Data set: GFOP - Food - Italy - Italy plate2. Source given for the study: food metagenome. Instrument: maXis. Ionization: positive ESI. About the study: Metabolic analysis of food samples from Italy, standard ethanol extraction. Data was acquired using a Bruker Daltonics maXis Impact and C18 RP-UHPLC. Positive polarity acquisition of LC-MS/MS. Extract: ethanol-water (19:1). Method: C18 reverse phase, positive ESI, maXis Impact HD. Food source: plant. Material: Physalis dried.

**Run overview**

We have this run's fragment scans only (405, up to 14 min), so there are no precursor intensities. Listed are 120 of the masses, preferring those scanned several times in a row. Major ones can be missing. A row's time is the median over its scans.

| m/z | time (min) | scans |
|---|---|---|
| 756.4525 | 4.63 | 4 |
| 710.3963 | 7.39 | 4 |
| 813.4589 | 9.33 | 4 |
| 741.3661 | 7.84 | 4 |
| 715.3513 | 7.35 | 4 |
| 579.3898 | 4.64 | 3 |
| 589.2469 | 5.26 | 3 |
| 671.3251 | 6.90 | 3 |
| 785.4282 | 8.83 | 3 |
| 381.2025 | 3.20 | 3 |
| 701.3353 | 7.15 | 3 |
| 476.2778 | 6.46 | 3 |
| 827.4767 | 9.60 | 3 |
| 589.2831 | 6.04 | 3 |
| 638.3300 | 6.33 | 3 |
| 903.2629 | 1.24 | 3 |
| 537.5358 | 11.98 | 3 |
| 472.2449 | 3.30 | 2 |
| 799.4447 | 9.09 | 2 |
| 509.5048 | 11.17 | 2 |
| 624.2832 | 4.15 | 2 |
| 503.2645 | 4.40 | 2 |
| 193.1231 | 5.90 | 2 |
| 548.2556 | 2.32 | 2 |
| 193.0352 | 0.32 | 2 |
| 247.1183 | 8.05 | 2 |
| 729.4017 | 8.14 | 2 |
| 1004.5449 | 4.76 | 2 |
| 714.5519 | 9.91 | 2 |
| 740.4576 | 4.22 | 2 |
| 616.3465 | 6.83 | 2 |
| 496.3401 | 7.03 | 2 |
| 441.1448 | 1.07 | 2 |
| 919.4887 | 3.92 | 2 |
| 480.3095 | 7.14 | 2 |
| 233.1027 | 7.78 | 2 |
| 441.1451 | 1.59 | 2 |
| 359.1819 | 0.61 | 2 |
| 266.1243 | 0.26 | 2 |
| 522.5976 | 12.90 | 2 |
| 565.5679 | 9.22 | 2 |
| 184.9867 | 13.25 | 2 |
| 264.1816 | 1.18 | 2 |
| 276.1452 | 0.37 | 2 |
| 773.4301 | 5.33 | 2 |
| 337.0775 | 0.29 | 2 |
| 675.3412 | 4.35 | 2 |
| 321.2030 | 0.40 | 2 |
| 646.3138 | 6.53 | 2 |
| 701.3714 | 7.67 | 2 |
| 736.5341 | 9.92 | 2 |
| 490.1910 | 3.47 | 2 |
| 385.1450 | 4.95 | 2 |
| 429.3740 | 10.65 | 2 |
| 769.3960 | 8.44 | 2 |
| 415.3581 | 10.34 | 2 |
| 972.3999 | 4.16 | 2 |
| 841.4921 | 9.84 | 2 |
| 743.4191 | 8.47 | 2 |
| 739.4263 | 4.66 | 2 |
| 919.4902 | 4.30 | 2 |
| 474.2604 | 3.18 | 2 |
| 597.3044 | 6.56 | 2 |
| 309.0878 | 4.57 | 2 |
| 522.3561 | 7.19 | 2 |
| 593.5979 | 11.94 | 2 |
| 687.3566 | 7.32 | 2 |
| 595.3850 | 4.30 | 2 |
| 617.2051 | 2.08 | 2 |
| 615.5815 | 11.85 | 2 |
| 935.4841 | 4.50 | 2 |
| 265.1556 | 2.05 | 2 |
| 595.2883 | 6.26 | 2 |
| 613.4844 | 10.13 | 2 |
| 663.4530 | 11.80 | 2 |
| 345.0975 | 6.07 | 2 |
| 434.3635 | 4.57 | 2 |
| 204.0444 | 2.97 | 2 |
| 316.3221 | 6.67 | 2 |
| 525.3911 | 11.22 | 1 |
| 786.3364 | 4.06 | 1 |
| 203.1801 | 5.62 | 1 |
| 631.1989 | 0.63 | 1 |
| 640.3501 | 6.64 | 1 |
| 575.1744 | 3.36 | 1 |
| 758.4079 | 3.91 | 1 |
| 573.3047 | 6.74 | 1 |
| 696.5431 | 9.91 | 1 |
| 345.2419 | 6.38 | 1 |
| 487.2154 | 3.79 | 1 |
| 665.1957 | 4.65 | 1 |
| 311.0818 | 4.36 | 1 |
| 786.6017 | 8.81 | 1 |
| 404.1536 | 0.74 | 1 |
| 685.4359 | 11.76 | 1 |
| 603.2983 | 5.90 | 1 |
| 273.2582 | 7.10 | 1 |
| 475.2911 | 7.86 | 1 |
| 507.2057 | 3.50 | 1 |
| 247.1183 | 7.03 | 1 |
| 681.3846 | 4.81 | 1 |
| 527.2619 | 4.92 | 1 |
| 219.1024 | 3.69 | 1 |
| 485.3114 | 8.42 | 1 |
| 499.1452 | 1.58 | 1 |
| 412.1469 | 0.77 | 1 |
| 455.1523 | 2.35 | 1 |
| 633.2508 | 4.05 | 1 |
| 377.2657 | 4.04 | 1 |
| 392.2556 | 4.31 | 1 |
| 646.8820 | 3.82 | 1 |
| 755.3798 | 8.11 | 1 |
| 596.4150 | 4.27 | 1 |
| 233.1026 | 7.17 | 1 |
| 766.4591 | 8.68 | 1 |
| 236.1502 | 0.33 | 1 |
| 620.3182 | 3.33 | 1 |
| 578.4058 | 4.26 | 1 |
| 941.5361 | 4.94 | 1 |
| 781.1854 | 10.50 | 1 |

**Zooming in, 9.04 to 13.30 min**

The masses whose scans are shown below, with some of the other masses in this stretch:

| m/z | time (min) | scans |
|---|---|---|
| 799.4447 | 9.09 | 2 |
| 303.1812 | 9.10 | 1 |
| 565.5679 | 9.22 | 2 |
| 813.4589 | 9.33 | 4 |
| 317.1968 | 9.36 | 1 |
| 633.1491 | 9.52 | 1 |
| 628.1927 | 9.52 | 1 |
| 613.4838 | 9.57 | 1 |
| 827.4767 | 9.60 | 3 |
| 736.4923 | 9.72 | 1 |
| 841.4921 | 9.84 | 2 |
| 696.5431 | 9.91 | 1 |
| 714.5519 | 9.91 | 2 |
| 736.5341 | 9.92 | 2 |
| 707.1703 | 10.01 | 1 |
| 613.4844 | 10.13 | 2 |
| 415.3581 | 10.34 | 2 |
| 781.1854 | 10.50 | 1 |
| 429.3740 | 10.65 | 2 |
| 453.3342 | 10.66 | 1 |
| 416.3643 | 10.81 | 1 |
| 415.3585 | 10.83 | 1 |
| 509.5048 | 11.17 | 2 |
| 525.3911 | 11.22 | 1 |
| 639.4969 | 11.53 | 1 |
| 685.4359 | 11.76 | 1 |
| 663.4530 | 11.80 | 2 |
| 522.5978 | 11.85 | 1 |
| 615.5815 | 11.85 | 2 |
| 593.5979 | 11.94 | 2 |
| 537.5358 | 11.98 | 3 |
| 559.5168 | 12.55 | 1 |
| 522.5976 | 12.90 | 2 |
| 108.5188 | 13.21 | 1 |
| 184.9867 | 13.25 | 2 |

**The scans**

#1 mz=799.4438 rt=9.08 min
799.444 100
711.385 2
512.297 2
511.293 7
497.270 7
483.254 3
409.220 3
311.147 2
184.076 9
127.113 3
Small ions: 127.113 C8H15O+.

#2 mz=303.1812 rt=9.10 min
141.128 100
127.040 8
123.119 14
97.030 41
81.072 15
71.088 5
Losses from the precursor: C6H10O5 to 141.128. Small ions: 141.128 C9H17O+, 127.040 C6H7O3+.

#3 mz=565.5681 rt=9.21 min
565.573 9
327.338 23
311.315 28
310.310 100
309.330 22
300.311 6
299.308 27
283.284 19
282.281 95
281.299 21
Tentative composition C36H73N2O2+. The call may need more than this one scan.

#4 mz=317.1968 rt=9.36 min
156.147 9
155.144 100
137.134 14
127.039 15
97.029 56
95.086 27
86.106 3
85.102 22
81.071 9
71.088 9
Composition C16H29O6+; not identified further.
Peak formulas, by exact mass: 81.071 C6H9+; 85.102 C6H13+; 95.086 C7H11+; 97.029 C5H5O2+; 137.134 C10H17+ (loss of C6H12O6); 155.144 C10H19O+ (loss of C6H10O5)

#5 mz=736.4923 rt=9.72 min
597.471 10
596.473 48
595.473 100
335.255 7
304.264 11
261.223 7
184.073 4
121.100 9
phosphatidylethanolamine; PE 36:6; C41H70NO8P; [M+H]+.
Peak formulas, by exact mass: 261.223 C18H29O+; 304.264 C20H34NO+; 596.473 C38H62NO4+ (loss of C3H9O4P)

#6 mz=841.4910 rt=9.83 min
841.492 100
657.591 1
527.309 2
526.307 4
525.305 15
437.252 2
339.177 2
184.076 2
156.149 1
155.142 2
Tentative composition C42H74NaO15+.
Peak formulas, by exact mass: 339.177 C25H23O+; 525.305 C26H46NaO9+; 841.492 C42H74NaO15+ precursor

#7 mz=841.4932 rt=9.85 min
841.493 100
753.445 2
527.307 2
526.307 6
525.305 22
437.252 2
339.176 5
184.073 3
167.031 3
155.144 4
Tentative composition C42H74NaO15+.
Peak formulas, by exact mass: 155.144 C10H19O+; 339.176 C25H23O+; 437.252 C22H38NaO7+; 525.305 C26H46NaO9+; 841.493 C42H74NaO15+ precursor

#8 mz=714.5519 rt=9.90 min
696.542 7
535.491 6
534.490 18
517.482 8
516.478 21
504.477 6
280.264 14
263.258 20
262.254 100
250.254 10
A weak lead: HexCer 34:2;O3, C40H75NO9, [M+H]+.
Peak formulas, by exact mass: 250.254 C17H32N+; 262.254 C18H32N+; 280.264 C18H34NO+; 516.478 C34H62NO2+ (loss of C6H14O7); 534.490 C34H64NO3+ (loss of C6H12O6); 696.542 C40H74NO8+ (loss of H2O)

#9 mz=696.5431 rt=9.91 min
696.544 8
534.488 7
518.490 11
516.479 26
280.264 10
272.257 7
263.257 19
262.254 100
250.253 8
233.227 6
Comes out with scan 8, and together they fit one molecule, C40H75NO9, as [M+H]+ there and [M+H-H2O]+ here. So this ion is probably C40H74NO8+.
Peak formulas, by exact mass: 233.227 C17H29+; 250.253 C17H32N+; 262.254 C18H32N+; 280.264 C18H34NO+; 516.479 C34H62NO2+ (loss of C6H12O6); 518.490 C38H62+•; 534.488 C34H64NO3+ (loss of C6H10O5); 696.544 C40H74NO8+ precursor

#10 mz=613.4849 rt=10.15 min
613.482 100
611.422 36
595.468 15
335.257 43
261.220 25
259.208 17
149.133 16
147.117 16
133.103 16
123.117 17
Small ions: 149.133 C11H17+, 147.117 C11H15+, 133.103 C10H13+, 123.117 C9H15+.

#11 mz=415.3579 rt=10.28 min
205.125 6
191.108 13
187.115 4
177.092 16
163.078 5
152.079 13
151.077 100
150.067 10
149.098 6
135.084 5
Tentative composition C28H47O2+. Likely class: Prenol lipids. This scan alone may not settle the call.
Peak formulas, by exact mass: 151.077 C9H11O2+; 177.092 C11H13O2+; 191.108 C12H15O2+
Ranked candidates for C28H46O2 [M+H]+: CC(C)=CCCC(C)CCCC(C)CCCC1(C)CCc2cc(O)c(C)c(C)c2O1, p=23%; CC(C)=CCCC(C)CCCC(C)CCCC1(C)CCc2c(C)c(O)cc(C)c2O1, p=11%; none of these, p=66%

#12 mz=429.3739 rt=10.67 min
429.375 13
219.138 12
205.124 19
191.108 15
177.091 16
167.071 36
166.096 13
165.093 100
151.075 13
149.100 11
Tentative composition C29H49O2+.
Peak formulas, by exact mass: 151.075 C9H11O2+; 165.093 C10H13O2+; 177.091 C11H13O2+; 191.108 C12H15O2+; 205.124 C13H17O2+; 219.138 C14H19O2+; 429.375 C29H49O2+ precursor

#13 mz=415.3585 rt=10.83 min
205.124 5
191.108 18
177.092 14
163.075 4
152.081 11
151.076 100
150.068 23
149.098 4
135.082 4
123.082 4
Tentative formulas, best first: C28H47O2+ 0.81. Under C28H47O2+: peaks explained: 205.124 C13H17O2+, 191.108 C12H15O2+, 177.092 C11H13O2+, 151.076 C9H11O2+, 135.082 C9H11O+.

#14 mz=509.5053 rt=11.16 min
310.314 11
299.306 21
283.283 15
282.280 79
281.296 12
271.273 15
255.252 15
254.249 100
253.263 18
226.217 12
Tentatively N-[2-(tetradecanoylamino)ethyl]hexadecanamide, CCCCCCCCCCCCCCCC(=O)NCCNC(=O)CCCCCCCCCCCCC or a related isomer (C32H64N2O2, [M+H]+). Likely class: Fatty Acyls.
Peak formulas, by exact mass: 226.217 C14H28NO+; 254.249 C16H32NO+; 281.296 C18H37N2+; 282.280 C18H36NO+; 299.306 C18H39N2O+; 310.314 C20H40NO+ (loss of C12H25NO)

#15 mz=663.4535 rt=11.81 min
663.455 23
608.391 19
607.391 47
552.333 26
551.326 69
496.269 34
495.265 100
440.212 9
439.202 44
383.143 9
Tentative composition C42H64O4P+. This ion alone may not settle the call.

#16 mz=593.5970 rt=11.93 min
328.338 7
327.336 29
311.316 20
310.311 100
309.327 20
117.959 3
Likely CCCCCCCCCCCCCCCCCC(=O)NCCNC(=O)CCCCCCCCCCCCCCCCC or a close isomer (C38H76N2O2, [M+H]+). Likely class: Fatty Acyls.
Peak formulas, by exact mass: 309.327 C20H41N2+; 310.311 C20H40NO+

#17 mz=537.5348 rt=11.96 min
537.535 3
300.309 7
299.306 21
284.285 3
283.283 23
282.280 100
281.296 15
Tentatively N-[2-(hexadecanoylamino)ethyl]hexadecanamide, CCCCCCCCCCCCCCCC(=O)NCCNC(=O)CCCCCCCCCCCCCCC or a related isomer (C34H68N2O2, [M+H]+). Likely class: Fatty Acyls.
Peak formulas, by exact mass: 281.296 C18H37N2+; 282.280 C18H36NO+; 299.306 C18H39N2O+; 537.535 C34H69N2O2+ precursor

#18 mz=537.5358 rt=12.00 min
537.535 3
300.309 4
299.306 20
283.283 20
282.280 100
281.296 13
Tentatively N-[2-(hexadecanoylamino)ethyl]hexadecanamide, CCCCCCCCCCCCCCCC(=O)NCCNC(=O)CCCCCCCCCCCCCCC or a related isomer (C34H68N2O2, [M+H]+). Likely class: Fatty Acyls.
Peak formulas, by exact mass: 281.296 C18H37N2+; 282.280 C18H36NO+; 299.306 C18H39N2O+; 537.535 C34H69N2O2+ precursor

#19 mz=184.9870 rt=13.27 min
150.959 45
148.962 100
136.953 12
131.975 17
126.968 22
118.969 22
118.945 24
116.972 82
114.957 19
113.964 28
Reads as inorganic or metal-containing ion.

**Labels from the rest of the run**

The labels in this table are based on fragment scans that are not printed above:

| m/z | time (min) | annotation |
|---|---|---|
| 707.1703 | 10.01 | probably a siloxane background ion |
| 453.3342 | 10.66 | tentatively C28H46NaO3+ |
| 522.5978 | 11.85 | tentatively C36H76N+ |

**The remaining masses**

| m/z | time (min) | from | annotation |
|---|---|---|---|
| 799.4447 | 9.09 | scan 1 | no label |
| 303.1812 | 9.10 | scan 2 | no label |
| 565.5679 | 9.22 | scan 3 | tentatively C36H73N2O2+ |
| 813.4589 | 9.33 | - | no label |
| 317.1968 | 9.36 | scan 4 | C16H29O6+ |
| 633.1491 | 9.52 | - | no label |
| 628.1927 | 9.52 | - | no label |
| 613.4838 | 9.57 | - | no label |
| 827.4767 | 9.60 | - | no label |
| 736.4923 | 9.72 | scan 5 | PE 36:6, C41H70NO8P [M+H]+ |
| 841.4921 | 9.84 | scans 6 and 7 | tentatively C42H74NaO15+ |
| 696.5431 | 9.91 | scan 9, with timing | probably [M+H-H2O]+ of the molecule that gives 714.5519 (tentatively HexCer 34:2;O3) |
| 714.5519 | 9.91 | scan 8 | tentatively HexCer 34:2;O3, C40H75NO9 [M+H]+ |
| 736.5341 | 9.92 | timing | probably [M+Na]+ of the molecule that gives 714.5519 (tentatively HexCer 34:2;O3) |
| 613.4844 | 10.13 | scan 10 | no label |
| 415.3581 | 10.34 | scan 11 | tentatively C28H47O2+ |
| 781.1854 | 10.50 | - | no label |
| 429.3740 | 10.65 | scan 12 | tentatively C29H49O2+ |
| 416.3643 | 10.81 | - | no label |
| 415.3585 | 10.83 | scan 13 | no label |
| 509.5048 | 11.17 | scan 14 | tentatively N-[2-(tetradecanoylamino)ethyl]hexadecanamide or an isomer, C32H64N2O2 [M+H]+, usually a lab contaminant |
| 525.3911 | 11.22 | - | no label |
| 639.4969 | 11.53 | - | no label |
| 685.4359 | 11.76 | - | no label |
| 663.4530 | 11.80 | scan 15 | tentatively C42H64O4P+ |
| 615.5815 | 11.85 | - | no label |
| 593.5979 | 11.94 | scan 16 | likely CCCCCCCCCCCCCCCCCC(=O)NCCNC(=O)CCCCCCCCCCCCCCCCC or an isomer, C38H76N2O2 [M+H]+, usually a lab contaminant |
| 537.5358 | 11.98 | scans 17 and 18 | tentatively N-[2-(hexadecanoylamino)ethyl]hexadecanamide or an isomer, C34H68N2O2 [M+H]+, usually a lab contaminant |
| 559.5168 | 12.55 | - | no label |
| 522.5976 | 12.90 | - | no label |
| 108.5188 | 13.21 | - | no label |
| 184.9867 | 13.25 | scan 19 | probably an inorganic or metal-containing ion |

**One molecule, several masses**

- At 9.91 min, 3 masses probably come from one molecule, tentatively HexCer 34:2;O3 (C40H75NO9): 714.5519 [M+H]+, 736.5341 [M+Na]+ and 696.5431 [M+H-H2O]+.